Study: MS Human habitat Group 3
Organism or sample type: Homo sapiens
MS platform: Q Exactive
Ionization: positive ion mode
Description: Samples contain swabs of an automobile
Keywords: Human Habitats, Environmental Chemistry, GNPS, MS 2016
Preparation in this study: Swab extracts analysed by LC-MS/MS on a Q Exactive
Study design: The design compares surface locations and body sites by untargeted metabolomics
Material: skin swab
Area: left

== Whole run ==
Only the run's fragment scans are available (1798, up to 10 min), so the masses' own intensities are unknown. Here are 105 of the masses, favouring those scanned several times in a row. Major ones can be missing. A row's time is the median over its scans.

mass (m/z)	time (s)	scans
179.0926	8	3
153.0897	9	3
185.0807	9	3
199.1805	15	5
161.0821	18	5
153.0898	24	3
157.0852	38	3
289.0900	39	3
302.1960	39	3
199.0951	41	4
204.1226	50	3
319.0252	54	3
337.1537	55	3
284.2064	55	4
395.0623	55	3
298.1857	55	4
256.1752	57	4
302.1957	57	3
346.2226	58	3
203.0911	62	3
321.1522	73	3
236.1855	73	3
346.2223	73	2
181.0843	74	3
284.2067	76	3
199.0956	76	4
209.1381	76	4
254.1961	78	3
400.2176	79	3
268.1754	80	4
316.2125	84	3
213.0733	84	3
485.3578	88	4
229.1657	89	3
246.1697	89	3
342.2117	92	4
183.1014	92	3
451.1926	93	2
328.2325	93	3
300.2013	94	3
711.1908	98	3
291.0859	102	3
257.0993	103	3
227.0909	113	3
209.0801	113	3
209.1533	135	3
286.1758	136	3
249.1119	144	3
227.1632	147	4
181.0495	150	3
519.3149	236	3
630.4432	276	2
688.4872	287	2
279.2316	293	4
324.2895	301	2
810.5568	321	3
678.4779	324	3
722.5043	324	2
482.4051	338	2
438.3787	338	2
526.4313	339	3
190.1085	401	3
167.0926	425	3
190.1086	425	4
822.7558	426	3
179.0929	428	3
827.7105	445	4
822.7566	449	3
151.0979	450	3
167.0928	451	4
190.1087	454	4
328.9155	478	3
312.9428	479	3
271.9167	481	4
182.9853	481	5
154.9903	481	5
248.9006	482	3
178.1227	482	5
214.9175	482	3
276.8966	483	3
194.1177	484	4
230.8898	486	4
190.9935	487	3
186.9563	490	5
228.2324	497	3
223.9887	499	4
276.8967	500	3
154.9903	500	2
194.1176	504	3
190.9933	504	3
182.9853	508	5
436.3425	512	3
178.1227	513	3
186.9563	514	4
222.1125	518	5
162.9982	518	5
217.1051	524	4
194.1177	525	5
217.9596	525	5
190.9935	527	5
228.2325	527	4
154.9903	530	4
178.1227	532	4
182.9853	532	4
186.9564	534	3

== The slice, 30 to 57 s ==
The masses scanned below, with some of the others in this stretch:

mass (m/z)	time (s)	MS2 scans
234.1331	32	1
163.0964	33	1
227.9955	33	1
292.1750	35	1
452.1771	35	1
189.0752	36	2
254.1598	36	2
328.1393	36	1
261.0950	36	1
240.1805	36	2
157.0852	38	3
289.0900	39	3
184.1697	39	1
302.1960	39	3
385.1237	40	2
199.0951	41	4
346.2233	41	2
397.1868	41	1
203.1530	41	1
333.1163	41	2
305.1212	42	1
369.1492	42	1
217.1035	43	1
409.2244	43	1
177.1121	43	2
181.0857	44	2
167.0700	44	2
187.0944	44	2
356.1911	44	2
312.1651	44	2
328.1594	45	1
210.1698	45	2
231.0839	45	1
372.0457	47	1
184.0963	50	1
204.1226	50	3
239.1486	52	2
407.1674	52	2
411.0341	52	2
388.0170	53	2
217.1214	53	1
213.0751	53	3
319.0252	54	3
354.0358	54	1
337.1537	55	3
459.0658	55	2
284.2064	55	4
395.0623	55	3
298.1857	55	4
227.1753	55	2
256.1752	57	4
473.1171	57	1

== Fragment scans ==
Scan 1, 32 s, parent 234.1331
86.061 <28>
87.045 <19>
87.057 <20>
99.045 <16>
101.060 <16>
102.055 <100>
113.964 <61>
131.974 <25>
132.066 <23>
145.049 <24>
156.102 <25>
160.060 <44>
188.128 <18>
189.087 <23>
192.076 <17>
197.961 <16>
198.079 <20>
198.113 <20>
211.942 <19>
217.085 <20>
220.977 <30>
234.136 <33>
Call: Ion formula C10H20NO5+; adduct and structure open. A better scan would help confirm this. Confidence 0.95.
Annotated peaks:
234.136: precursor
198.113: C10H16NO3+ (loss of 2 H2O)
188.128: C9H18NO3+ (loss of CH2O2)
160.060: C6H10NO4+ (loss of C4H10O)
156.102: C8H14NO2+ (loss of C2H6O3)
145.049: C6H9O4+ (loss of C4H11NO)
132.066: C5H10NO3+
102.055: C4H8NO2+
101.060: C5H9O2+
99.045: C5H7O2+
87.045: C4H7O2+
86.061: C4H8NO+

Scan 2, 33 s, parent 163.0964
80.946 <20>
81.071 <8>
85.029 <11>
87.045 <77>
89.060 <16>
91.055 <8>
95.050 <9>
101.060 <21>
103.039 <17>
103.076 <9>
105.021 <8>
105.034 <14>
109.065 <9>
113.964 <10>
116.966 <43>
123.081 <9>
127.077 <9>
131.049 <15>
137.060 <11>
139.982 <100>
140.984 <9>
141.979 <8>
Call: Ion C7H15O4+, likely [M+H]+ of C7H14O4; structure open. Much of the strong signal is not assigned to this ion.

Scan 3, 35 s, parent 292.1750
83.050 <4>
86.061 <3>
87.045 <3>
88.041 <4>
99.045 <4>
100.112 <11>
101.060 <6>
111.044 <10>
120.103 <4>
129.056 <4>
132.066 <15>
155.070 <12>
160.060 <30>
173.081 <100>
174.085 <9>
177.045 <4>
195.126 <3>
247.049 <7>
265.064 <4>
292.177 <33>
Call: Ion formula C13H26NO6+; adduct and structure open. Confidence 0.99.
Annotated peaks:
292.177: precursor
173.081: C8H13O4+
160.060: C6H10NO4+
155.070: C8H11O3+
132.066: C5H10NO3+
111.044: C6H7O2+
101.060: C5H9O2+
100.112: C6H14N+

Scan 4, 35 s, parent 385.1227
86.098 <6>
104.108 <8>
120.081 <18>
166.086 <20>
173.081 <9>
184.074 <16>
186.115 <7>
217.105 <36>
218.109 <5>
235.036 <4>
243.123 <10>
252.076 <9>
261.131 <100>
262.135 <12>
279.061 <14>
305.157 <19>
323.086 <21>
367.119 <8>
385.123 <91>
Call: Mass differences fit HPO3 to 305.157. Fragments with one fitting formula: 120.081 C8H10N+. Possible markers: 120.081 (phenylalanine immonium).

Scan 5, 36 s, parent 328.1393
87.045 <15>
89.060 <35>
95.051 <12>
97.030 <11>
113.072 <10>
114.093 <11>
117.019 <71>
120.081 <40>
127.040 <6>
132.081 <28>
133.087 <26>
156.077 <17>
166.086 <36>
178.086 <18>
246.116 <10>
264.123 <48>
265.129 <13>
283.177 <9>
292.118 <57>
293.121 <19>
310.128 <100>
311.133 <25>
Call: Ion C15H22NO7+, likely [M+H]+ of C15H21NO7; structure open. Confidence 0.90.
Annotated peaks:
310.128: C15H20NO6+ (loss of H2O)
292.118: C15H18NO5+ (loss of 2 H2O)
264.123: C14H18NO4+ (loss of CH2O2 + H2O)
178.086: C10H12NO2+
166.086: C9H12NO2+
132.081: C9H10N+
127.040: C6H7O3+
120.081: C8H10N+
117.019: C4H5O4+
89.060: C4H9O2+

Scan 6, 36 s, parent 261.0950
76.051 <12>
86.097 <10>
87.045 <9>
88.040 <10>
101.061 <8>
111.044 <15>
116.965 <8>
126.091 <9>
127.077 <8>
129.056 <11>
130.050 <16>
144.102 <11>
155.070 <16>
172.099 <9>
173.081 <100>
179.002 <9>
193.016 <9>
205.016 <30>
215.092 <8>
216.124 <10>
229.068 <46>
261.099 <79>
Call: Fragments with one fitting formula: 130.050 C5H8NO3+, 126.091 C7H12NO+, 111.044 C6H7O2+, 88.040 C3H6NO2+, 87.045 C4H7O2+, 86.097 C5H12N+.

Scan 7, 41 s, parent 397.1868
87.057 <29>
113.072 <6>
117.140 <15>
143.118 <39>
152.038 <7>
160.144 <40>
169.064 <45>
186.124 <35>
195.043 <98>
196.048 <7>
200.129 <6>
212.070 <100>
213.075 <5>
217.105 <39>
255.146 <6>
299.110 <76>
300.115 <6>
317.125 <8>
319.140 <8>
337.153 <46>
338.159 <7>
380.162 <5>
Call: Tentative composition C21H25N4O4+. Confidence 0.58.
Annotated peaks:
380.162: C21H22N3O4+ (loss of NH3)
319.140: C15H19N4O4+ (loss of C6H6)
317.125: C15H17N4O4+ (loss of C6H8)
255.146: C11H19N4O3+
212.070: C11H8N4O+•
200.129: C10H18NO3+
186.124: C8H16N3O2+
169.064: C10H7N3+•
160.144: C7H18N3O+
143.118: C7H15N2O+

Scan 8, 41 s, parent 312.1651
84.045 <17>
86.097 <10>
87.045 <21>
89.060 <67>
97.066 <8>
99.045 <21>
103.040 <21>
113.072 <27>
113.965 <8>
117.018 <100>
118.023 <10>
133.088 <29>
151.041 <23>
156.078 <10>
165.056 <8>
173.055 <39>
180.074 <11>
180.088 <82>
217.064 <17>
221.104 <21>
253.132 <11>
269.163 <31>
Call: Tentative composition C12H26NO8+. A better scan would help confirm this. Confidence 0.79.
Annotated peaks:
221.104: C12H15NO3+•
180.088: C6H14NO5+
165.056: C9H9O3+
117.018: C4H5O4+
97.066: C6H9O+
89.060: C4H9O2+
86.097: C5H12N+
84.045: C4H6NO+

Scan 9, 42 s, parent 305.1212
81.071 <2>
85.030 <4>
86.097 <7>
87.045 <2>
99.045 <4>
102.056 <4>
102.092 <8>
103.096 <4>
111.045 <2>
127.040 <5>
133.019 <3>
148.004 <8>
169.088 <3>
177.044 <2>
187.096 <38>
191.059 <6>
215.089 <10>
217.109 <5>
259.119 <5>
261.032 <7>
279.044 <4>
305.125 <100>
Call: Fragments with one fitting formula: 102.092 C5H12NO+, 86.097 C5H12N+. Possible markers: 86.097 (leucine or isoleucine immonium).

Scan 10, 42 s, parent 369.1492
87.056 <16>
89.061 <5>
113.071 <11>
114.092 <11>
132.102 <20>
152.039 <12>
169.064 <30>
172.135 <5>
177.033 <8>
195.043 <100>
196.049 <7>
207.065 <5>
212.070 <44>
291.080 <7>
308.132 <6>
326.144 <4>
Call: Fragments with one fitting formula: 132.102 C6H14NO2+, 114.092 C6H12NO+, 113.071 C5H9N2O+, 87.056 C3H7N2O+.

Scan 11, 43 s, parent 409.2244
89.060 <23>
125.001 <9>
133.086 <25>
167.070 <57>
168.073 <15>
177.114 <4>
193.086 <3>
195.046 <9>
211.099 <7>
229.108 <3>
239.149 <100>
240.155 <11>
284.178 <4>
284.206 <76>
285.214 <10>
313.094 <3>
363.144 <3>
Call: Fragments with one fitting formula: 89.060 C4H9O2+. Possible markers: 89.060 (polyethylene glycol unit).

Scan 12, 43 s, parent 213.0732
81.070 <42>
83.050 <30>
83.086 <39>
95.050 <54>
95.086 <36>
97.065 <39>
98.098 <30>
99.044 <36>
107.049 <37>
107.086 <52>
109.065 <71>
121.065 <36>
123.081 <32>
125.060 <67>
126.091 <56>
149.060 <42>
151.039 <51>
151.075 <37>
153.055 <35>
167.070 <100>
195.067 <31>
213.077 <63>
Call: Fragments with one fitting formula: 99.044 C5H7O2+, 97.065 C6H9O+, 83.086 C6H11+, 83.050 C5H7O+, 81.070 C6H9+.

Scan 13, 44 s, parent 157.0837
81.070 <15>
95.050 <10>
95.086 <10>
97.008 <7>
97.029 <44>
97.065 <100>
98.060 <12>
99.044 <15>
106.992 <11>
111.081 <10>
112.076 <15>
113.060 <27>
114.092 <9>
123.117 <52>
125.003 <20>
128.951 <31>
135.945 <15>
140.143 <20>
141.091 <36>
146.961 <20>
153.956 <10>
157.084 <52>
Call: Tentative composition C6H14NaO3+. This spectrum alone may not be enough to confirm it. Much of the strong signal is not assigned to this ion.

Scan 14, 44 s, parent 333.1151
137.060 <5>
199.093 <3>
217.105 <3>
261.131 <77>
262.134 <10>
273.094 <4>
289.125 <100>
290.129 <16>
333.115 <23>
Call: Tentative composition C12H22NaO9+.

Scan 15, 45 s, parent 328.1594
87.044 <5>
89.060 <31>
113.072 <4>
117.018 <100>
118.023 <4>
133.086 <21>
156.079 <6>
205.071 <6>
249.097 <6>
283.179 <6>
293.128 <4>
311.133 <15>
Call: Tentatively O=C(O)C(=O)OCCOCCOCCOCCOCCO (C12H22O9, [M+NH4]+). Confidence 0.67.
Structure candidates for C12H22O9 [M+NH4]+, most likely first:
O=C(O)C(=O)OCCOCCOCCOCCOCCO, p=0.67
not listed, p=0.33
Annotated peaks:
311.133: C12H23O9+ (loss of NH3)
249.097: C10H17O7+
117.018: C4H5O4+
89.060: C4H9O2+
87.044: C4H7O2+

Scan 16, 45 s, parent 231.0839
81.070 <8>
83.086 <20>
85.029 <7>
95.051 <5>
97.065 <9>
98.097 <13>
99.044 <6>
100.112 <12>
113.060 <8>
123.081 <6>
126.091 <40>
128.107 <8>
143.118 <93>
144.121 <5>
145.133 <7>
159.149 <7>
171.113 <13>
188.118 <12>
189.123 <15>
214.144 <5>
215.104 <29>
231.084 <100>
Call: Tentative composition C8H16NaO6+. A better scan would help confirm this. Much of the strong signal is not assigned to this ion.

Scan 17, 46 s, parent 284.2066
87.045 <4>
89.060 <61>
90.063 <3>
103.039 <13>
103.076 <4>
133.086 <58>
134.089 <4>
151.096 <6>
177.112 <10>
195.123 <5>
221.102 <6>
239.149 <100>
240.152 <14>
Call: Tentatively 3,6,9,12,15-Pentaoxaheptadecan-1-ol, CCOCCOCCOCCOCCOCCO (C12H26O6, [M+NH4]+). Confidence 0.54.
Structure candidates for C12H26O6 [M+NH4]+, most likely first:
3,6,9,12,15-Pentaoxaheptadecan-1-ol, CCOCCOCCOCCOCCOCCO, p=0.54
not listed, p=0.46
Annotated peaks:
239.149: C10H23O6+ (loss of C2H7N)
195.123: C8H19O5+ (loss of C4H11NO)
151.096: C6H15O4+
103.076: C5H11O2+
103.039: C4H7O3+
89.060: C4H9O2+
87.045: C4H7O2+

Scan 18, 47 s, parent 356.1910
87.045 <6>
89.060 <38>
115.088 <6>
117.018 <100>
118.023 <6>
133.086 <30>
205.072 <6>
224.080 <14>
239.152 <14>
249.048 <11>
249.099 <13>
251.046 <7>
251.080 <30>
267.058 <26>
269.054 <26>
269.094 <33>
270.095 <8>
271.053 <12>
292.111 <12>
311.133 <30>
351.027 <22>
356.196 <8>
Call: Tentative composition C14H30NO9+. A better scan would help confirm this.

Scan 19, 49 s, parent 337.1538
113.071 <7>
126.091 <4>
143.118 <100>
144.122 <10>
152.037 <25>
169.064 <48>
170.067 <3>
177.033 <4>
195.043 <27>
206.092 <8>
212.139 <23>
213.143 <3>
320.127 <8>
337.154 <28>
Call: C12H25N4O5S+ fits the precursor's mass; [M+H]+ of C12H24N4O5S. Structure not assigned.
Annotated peaks:
337.154: precursor
320.127: C12H22N3O5S+ (loss of NH3)
212.139: C10H18N3O2+
206.092: C10H12N3O2+
195.043: C5H11N2O4S+
169.064: C4H13N2O3S+
152.037: C4H10NO3S+
143.118: C7H15N2O+
126.091: C7H12NO+
113.071: C5H9N2O+

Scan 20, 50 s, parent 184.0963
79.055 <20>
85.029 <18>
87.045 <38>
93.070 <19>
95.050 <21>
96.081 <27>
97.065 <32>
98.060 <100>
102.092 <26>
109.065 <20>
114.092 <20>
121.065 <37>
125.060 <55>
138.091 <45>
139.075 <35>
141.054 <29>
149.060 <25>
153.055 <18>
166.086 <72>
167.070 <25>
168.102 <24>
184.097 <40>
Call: Ion formula C9H14NO3+; adduct and structure open. Confidence 1.00.
Annotated peaks:
184.097: precursor
167.070: C9H11O3+ (loss of NH3)
166.086: C9H12NO2+ (loss of H2O)
153.055: C8H9O3+ (loss of CH5N)
149.060: C9H9O2+ (loss of H2O + NH3)
141.054: C7H9O3+ (loss of C2H5N)
139.075: C8H11O2+ (loss of CH3NO)
138.091: C8H12NO+ (loss of CH2O2)
125.060: C7H9O2+ (loss of C2H5NO)
121.065: C8H9O+ (loss of CH5NO2)
114.092: C6H12NO+ (loss of C3H2O2)
109.065: C7H9O+ (loss of C2H5NO2)
102.092: C5H12NO+ (loss of C4H2O2)
98.060: C5H8NO+ (loss of C4H6O2)
97.065: C6H9O+ (loss of C3H5NO2)
96.081: C6H10N+ (loss of C3H4O3)
95.050: C6H7O+ (loss of C3H7NO2)
93.070: C7H9+ (loss of C2H5NO3)
87.045: C4H7O2+ (loss of C5H7NO)
85.029: C4H5O2+ (loss of C5H9NO)
79.055: C6H7+

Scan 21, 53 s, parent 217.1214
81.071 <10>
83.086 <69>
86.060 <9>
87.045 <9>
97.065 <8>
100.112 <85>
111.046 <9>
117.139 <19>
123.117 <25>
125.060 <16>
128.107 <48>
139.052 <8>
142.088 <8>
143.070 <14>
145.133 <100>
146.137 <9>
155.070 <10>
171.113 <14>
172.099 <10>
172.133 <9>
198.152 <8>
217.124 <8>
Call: Fragments with one fitting formula: 125.060 C7H9O2+, 123.117 C9H15+, 100.112 C6H14N+, 97.065 C6H9O+, 87.045 C4H7O2+, 83.086 C6H11+, 81.071 C6H9+.

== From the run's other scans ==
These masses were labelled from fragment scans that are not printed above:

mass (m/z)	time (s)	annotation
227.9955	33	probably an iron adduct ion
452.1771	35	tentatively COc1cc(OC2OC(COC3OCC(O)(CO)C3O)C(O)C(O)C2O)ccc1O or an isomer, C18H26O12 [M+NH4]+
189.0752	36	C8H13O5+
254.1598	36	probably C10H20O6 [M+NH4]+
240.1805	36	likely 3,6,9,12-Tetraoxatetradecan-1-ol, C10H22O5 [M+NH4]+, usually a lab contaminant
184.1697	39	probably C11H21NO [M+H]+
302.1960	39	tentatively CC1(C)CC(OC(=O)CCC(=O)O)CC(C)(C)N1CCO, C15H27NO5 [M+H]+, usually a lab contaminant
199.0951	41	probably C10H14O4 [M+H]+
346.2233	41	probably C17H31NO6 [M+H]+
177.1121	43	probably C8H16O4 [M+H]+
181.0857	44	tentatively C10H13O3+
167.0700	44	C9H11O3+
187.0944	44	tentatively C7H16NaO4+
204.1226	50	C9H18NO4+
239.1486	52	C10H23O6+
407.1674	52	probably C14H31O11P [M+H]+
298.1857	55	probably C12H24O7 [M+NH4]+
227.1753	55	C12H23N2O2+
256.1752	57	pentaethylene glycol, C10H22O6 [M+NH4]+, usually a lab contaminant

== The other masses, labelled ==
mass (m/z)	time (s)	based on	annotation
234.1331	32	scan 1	probably C10H20NO5+
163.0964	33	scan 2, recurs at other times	probably C7H14O4 [M+H]+ (the spectrum may be mixed) (perhaps background, or a peak's tail)
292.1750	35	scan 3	C13H26NO6+
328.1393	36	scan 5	probably C15H21NO7 [M+H]+
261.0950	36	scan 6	unlabelled
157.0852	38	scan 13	tentatively C6H14NaO3+ (the spectrum may be mixed)
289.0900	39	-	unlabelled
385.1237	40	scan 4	unlabelled
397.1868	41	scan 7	tentatively C21H25N4O4+
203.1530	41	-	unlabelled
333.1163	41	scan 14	tentatively C12H22NaO9+
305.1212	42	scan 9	unlabelled
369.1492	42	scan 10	unlabelled
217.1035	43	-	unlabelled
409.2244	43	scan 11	unlabelled
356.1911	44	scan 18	tentatively C14H30NO9+
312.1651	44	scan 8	tentatively C12H26NO8+
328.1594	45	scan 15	tentatively O=C(O)C(=O)OCCOCCOCCOCCOCCO, C12H22O9 [M+NH4]+, usually a lab contaminant
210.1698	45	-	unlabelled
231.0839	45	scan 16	tentatively C8H16NaO6+ (the spectrum may be mixed)
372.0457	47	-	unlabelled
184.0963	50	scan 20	C9H14NO3+
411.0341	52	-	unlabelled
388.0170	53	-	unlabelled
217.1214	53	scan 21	unlabelled
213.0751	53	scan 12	unlabelled
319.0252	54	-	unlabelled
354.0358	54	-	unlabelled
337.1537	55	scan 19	probably C12H24N4O5S [M+H]+
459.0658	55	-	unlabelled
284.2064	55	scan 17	tentatively 3,6,9,12,15-Pentaoxaheptadecan-1-ol, C12H26O6 [M+NH4]+, usually a lab contaminant
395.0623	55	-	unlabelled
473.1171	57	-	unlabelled